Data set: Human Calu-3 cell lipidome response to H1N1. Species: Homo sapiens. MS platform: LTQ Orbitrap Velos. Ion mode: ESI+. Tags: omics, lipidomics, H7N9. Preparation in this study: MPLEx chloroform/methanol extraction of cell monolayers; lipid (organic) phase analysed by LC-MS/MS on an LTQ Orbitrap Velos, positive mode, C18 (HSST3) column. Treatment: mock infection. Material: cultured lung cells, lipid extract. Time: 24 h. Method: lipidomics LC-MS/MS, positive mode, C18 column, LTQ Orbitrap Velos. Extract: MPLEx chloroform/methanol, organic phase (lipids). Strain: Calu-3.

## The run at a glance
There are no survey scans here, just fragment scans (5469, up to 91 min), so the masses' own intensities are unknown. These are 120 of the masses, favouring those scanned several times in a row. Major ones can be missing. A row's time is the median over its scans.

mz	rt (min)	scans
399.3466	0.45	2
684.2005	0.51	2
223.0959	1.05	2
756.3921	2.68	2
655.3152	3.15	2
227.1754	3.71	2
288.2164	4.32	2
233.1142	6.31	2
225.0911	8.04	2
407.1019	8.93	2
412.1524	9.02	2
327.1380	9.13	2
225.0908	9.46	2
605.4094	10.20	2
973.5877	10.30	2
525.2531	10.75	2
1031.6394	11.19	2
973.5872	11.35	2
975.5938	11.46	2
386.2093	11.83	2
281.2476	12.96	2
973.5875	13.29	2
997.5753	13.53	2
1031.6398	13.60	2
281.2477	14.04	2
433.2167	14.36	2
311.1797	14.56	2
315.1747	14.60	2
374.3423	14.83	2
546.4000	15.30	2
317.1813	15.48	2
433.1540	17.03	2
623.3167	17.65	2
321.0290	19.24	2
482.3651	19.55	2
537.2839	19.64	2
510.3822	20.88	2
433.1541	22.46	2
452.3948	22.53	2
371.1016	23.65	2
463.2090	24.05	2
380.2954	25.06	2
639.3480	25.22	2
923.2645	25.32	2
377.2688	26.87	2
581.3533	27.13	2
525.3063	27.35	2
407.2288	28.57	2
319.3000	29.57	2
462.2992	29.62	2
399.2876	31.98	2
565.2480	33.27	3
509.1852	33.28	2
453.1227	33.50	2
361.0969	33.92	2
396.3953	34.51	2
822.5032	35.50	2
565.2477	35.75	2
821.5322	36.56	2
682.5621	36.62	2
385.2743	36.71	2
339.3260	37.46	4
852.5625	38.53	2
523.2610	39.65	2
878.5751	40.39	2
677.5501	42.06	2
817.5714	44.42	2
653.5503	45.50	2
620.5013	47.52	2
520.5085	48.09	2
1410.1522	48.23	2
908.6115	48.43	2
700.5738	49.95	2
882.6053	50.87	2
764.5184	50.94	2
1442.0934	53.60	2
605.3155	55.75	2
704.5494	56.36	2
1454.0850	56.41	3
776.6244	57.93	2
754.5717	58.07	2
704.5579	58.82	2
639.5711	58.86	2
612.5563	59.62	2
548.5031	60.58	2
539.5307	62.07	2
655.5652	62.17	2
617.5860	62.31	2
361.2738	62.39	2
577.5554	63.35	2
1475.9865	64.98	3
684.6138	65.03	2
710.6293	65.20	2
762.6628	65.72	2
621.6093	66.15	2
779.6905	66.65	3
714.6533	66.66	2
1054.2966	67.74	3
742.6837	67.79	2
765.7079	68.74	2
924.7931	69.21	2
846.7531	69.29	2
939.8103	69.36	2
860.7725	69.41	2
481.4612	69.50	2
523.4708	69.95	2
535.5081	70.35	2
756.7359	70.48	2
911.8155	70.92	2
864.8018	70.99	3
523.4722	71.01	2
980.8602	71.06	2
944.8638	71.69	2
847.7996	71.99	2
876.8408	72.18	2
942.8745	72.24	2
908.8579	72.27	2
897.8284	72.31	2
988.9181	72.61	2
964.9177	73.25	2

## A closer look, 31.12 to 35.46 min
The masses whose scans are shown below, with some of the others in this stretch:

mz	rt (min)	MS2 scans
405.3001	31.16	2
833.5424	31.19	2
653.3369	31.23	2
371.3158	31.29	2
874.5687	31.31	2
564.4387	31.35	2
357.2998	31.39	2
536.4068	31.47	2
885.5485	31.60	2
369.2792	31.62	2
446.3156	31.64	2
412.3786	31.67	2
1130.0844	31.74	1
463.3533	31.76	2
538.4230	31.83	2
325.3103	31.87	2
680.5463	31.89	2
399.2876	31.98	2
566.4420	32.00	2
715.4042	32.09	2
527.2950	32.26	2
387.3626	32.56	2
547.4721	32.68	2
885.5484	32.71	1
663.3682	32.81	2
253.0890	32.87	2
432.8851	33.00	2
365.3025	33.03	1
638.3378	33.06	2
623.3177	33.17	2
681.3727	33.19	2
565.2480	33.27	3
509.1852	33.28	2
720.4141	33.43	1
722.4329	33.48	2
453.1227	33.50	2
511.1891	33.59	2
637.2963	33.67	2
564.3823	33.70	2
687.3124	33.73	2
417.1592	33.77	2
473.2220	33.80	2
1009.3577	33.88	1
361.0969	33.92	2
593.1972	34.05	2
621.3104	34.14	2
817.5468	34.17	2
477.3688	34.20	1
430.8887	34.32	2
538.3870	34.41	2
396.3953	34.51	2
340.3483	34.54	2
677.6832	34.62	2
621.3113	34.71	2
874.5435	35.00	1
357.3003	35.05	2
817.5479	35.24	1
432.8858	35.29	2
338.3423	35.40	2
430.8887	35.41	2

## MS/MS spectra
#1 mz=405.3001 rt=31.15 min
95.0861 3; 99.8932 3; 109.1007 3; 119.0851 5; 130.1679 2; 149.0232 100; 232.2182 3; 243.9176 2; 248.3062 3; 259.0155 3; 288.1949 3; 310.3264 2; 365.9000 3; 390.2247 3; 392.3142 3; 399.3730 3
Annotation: Ion formula C25H41O4+; adduct and structure open. This scan alone may not settle the call. (p = 0.92).
Peak formulas, by exact mass: 119.0851 C9H11+; 149.0232 C8H5O3+

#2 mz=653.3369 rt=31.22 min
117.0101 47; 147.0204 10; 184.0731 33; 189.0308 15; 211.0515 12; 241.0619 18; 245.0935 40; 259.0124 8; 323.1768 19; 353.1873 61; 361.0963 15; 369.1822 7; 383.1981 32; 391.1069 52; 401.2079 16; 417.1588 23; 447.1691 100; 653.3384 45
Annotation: Candidate ion formulas, none certain: C34H55O8P2+, score 0.19.

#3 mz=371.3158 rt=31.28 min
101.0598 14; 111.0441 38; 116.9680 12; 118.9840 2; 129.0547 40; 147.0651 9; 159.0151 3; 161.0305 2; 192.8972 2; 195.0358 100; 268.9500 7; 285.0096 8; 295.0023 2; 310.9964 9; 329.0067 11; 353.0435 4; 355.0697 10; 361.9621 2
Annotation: Ion formula C22H43O4+; adduct and structure open. Much of the strong signal is not assigned to this ion.

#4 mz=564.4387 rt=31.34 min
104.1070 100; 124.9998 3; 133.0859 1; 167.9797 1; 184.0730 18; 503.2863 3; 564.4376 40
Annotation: Ion C30H63NO6P+, likely [M+H]+ of C30H62NO6P; structure open. (p = 0.93).
Peak formulas, by exact mass: 104.1070 C5H14NO+; 184.0730 C5H15NO4P+; 564.4376 precursor

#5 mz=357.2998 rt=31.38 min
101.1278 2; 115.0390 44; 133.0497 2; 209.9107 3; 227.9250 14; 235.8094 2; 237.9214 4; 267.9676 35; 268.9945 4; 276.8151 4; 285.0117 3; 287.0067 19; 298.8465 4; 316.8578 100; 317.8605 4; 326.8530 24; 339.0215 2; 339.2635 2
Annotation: Tentative composition C21H41O4+. Much of the strong signal is not assigned to this ion.

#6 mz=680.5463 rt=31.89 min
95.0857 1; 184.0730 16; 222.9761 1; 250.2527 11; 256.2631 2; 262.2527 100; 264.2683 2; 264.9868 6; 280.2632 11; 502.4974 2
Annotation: Ion C40H74NO7+, likely [M+H-H2O]+ of C40H75NO8; structure open. (p = 0.97). Class: Sphingolipids.
Peak formulas, by exact mass: 250.2527 C17H32N+; 262.2527 C18H32N+; 280.2632 C18H34NO+

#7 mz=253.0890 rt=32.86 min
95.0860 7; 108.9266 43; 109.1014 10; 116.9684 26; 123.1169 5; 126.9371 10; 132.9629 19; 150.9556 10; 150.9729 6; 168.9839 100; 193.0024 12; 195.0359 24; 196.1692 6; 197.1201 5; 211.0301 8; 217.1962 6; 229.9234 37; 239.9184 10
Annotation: Low-mass fragments fit 123.1169 C9H15+, 109.1014 C8H13+, 95.0860 C7H11+.

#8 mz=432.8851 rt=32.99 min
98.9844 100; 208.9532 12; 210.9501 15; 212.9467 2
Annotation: Reads as inorganic or metal-containing ion. (p = 0.80)

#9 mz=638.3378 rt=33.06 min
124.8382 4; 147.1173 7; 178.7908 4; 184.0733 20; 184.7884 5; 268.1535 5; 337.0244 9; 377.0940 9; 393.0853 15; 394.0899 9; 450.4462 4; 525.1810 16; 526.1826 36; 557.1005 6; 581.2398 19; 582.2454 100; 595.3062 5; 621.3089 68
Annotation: Tentative composition C33H54NO7P2+. Another ion of the same compound would help confirm this.

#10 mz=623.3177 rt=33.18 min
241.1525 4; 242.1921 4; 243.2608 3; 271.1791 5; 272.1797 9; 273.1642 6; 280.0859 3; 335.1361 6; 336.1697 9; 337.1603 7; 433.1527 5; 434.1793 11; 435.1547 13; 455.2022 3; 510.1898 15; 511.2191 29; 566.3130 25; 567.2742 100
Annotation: Tentative composition C33H51O7P2+. What was isolated is the M+2 isotope of that ion.

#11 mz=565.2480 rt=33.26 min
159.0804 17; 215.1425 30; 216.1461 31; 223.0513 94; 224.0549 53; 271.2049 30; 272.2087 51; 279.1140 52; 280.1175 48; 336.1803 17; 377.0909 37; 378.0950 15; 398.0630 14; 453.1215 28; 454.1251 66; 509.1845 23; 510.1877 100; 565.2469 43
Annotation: Precursor loses C4H8 to 509.1845.

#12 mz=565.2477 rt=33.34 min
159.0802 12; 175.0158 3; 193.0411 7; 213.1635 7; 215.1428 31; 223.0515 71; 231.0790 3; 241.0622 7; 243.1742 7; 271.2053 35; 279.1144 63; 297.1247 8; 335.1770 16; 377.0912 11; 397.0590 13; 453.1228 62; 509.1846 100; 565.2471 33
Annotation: Tentative composition C29H43O7P2+. (p = 0.58).
Peak formulas, by exact mass: 159.0802 C11H11O+; 213.1635 C16H21+; 215.1428 C15H19O+; 223.0515 C11H12O3P+; 241.0622 C11H14O4P+; 243.1742 C17H23O+; 271.2053 C19H27O+; 279.1144 C15H20O3P+; 297.1247 C15H22O4P+; 335.1770 C19H28O3P+; 377.0912 C15H23O7P2+ loss of C14H20; 397.0590 C17H19O7P2+ loss of C12H24; 453.1228 C21H27O7P2+ loss of C8H16; 509.1846 C25H35O7P2+ loss of C4H8; 565.2471 precursor

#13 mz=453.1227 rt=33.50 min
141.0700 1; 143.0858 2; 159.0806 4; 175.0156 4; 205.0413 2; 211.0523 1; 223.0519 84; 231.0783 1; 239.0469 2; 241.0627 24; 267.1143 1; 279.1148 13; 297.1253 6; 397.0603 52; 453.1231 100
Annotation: Candidate ion formulas, none certain: C21H27O7P2+, score 0.35. Precursor loses C4H8 to 397.0603.

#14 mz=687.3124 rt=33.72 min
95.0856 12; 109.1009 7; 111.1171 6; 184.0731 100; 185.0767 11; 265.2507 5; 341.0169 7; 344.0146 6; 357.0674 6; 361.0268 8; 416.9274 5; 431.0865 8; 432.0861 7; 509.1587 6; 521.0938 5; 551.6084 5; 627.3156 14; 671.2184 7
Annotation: Low-mass fragments fit 111.1171 C8H15+, 109.1009 C8H13+, 95.0856 C7H11+.

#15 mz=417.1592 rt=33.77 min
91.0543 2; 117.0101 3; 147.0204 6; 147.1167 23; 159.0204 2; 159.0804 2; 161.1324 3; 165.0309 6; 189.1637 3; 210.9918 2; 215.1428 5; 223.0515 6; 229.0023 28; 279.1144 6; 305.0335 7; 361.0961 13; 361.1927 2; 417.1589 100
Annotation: [M+H]+ of C19H30O6P2; a weak lead is CC(C)(C)c1ccc(OP2OCC3(COP(O)OC3)CO2)c(C(C)(C)C)c1 or something close to it. (p = 0.51).
Peak formulas, by exact mass: 91.0543 C7H7+; 147.0204 C5H8O3P+; 147.1167 C11H15+; 159.0204 C6H8O3P+; 159.0804 C11H11O+; 161.1324 C12H17+; 189.1637 C14H21+; 210.9918 C5H9O5P2+; 215.1428 C15H19O+; 223.0515 C11H12O3P+ loss of C8H19O3P; 229.0023 C5H11O6P2+ loss of C14H20; 279.1144 C15H20O3P+ loss of C4H11O3P; 305.0335 C11H15O6P2+ loss of C8H16; 361.0961 C15H23O6P2+ loss of C4H8; 417.1589 precursor
Structure candidates for C19H30O6P2 [M+H]+, most likely first: CC(C)(C)c1ccc(OP2OCC3(COP(O)OC3)CO2)c(C(C)(C)C)c1 (35%); none of these (65%)

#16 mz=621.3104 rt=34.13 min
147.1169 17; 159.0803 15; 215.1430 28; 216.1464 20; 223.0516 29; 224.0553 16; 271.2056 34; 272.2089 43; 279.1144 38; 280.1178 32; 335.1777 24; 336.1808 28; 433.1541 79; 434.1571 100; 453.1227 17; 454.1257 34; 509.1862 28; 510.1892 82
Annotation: Ion formula C33H51O7P2+; adduct and structure open. This scan alone may not settle the call.

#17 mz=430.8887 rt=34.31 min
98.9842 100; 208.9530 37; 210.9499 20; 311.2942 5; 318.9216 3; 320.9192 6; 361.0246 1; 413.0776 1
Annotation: Reads as inorganic or metal-containing ion. (p = 0.80)

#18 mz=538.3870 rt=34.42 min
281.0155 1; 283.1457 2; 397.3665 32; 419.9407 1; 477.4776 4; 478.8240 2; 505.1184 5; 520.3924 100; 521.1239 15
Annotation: Fragments are those of a lysophosphatidylethanolamine. Mass fits LPE 22:0, C27H56NO7P, as [M+H]+. Branching and the place of the chain on the backbone are not determined.
Peak formulas, by exact mass: 397.3665 C25H49O3+ loss of C2H8NO4P

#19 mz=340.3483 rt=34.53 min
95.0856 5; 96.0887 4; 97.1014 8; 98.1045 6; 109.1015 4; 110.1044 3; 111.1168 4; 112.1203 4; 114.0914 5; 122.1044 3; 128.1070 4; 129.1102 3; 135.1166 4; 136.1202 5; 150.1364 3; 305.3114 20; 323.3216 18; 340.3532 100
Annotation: Precursor loses NH3 to 323.3216, H2O + NH3 to 305.3114. Low-mass fragments fit 135.1166 C10H15+, 128.1070 C7H14NO+, 114.0914 C6H12NO+, 111.1168 C8H15+, 109.1015 C8H13+, 97.1014 C7H13+, 95.0856 C7H11+.

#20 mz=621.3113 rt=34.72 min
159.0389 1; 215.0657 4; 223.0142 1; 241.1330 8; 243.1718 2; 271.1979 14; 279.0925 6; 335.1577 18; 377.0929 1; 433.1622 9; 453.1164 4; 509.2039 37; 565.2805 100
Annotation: Ion formula C33H51O7P2+; adduct and structure open. This scan alone may not settle the call.

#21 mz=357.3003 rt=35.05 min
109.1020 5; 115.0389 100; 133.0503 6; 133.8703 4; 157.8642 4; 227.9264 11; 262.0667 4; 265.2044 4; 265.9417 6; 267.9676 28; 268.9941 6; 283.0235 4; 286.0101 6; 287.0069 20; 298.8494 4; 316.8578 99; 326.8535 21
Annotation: Tentative composition C21H41O4+.

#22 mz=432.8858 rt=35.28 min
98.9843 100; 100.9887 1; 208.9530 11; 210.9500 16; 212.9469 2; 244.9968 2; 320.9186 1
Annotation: Reads as inorganic or metal-containing ion. (p = 0.80)

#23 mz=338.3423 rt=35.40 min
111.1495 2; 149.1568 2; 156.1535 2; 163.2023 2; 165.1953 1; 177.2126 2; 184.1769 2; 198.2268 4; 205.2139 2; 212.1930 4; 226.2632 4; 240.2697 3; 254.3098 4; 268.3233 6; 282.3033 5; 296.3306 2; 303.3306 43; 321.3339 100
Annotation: Tentative composition C22H44NO+. This scan alone may not settle the call. Much of the strong signal is not assigned to this ion.

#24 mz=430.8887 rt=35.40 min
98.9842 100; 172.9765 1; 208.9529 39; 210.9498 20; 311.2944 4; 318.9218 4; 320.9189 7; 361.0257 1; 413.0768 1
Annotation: Reads as inorganic or metal-containing ion. (p = 0.80)

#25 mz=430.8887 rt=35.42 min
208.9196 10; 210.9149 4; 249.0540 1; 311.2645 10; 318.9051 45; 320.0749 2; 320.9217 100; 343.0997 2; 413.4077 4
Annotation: Reads as inorganic or metal-containing ion. (p = 0.80)

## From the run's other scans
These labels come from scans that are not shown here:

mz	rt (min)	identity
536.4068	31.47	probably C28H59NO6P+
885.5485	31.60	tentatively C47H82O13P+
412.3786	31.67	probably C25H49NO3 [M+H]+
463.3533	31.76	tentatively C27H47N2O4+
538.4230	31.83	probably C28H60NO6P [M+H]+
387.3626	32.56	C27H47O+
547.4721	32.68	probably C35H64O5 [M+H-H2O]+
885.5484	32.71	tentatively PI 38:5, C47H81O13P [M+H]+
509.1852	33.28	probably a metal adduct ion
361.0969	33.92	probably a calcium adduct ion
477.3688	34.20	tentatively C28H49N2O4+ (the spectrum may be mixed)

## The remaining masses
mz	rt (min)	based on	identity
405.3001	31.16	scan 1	probably C25H41O4+
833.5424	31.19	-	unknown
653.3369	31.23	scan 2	unknown
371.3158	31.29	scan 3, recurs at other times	probably C22H43O4+ (the spectrum may be mixed) (perhaps background, or a peak's tail)
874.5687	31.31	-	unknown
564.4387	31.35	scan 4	probably C30H62NO6P [M+H]+
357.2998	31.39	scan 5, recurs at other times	tentatively C21H41O4+ (the spectrum may be mixed) (perhaps background, or a peak's tail)
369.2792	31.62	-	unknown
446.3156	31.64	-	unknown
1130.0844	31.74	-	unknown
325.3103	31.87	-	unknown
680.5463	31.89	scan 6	probably C40H75NO8 [M+H-H2O]+
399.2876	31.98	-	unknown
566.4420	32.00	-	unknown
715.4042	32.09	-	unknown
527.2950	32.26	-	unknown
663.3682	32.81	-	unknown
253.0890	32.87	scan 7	unknown
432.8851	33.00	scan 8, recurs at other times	probably an inorganic or metal-containing ion (perhaps background, or a peak's tail)
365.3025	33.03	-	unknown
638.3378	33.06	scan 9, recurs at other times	tentatively C33H54NO7P2+ (perhaps background, or a peak's tail)
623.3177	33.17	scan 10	perhaps an isotope peak of C33H51O7P2+
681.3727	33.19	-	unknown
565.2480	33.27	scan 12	tentatively C29H43O7P2+
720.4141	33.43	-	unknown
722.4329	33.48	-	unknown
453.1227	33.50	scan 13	unknown
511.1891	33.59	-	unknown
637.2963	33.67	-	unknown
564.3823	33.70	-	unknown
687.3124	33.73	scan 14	unknown
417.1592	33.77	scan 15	tentatively CC(C)(C)c1ccc(OP2OCC3(COP(O)OC3)CO2)c(C(C)(C)C)c1 or an isomer, C19H30O6P2 [M+H]+, usually a lab contaminant
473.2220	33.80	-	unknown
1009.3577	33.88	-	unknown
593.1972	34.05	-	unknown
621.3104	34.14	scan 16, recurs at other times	probably C33H51O7P2+ (perhaps background, or a peak's tail)
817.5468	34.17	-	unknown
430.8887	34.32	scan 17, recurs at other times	probably an inorganic or metal-containing ion (perhaps background, or a peak's tail)
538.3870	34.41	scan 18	LPE 22:0, C27H56NO7P [M+H]+
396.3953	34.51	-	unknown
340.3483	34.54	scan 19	unknown
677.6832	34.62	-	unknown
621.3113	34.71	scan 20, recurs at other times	probably C33H51O7P2+ (perhaps background, or a peak's tail)
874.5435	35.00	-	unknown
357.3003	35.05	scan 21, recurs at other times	tentatively C21H41O4+ (perhaps background, or a peak's tail)
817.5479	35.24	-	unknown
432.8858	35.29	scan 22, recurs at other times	probably an inorganic or metal-containing ion (perhaps background, or a peak's tail)
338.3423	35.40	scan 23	tentatively C22H44NO+ (the spectrum may be mixed)
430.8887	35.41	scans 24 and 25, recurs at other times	probably an inorganic or metal-containing ion (perhaps background, or a peak's tail)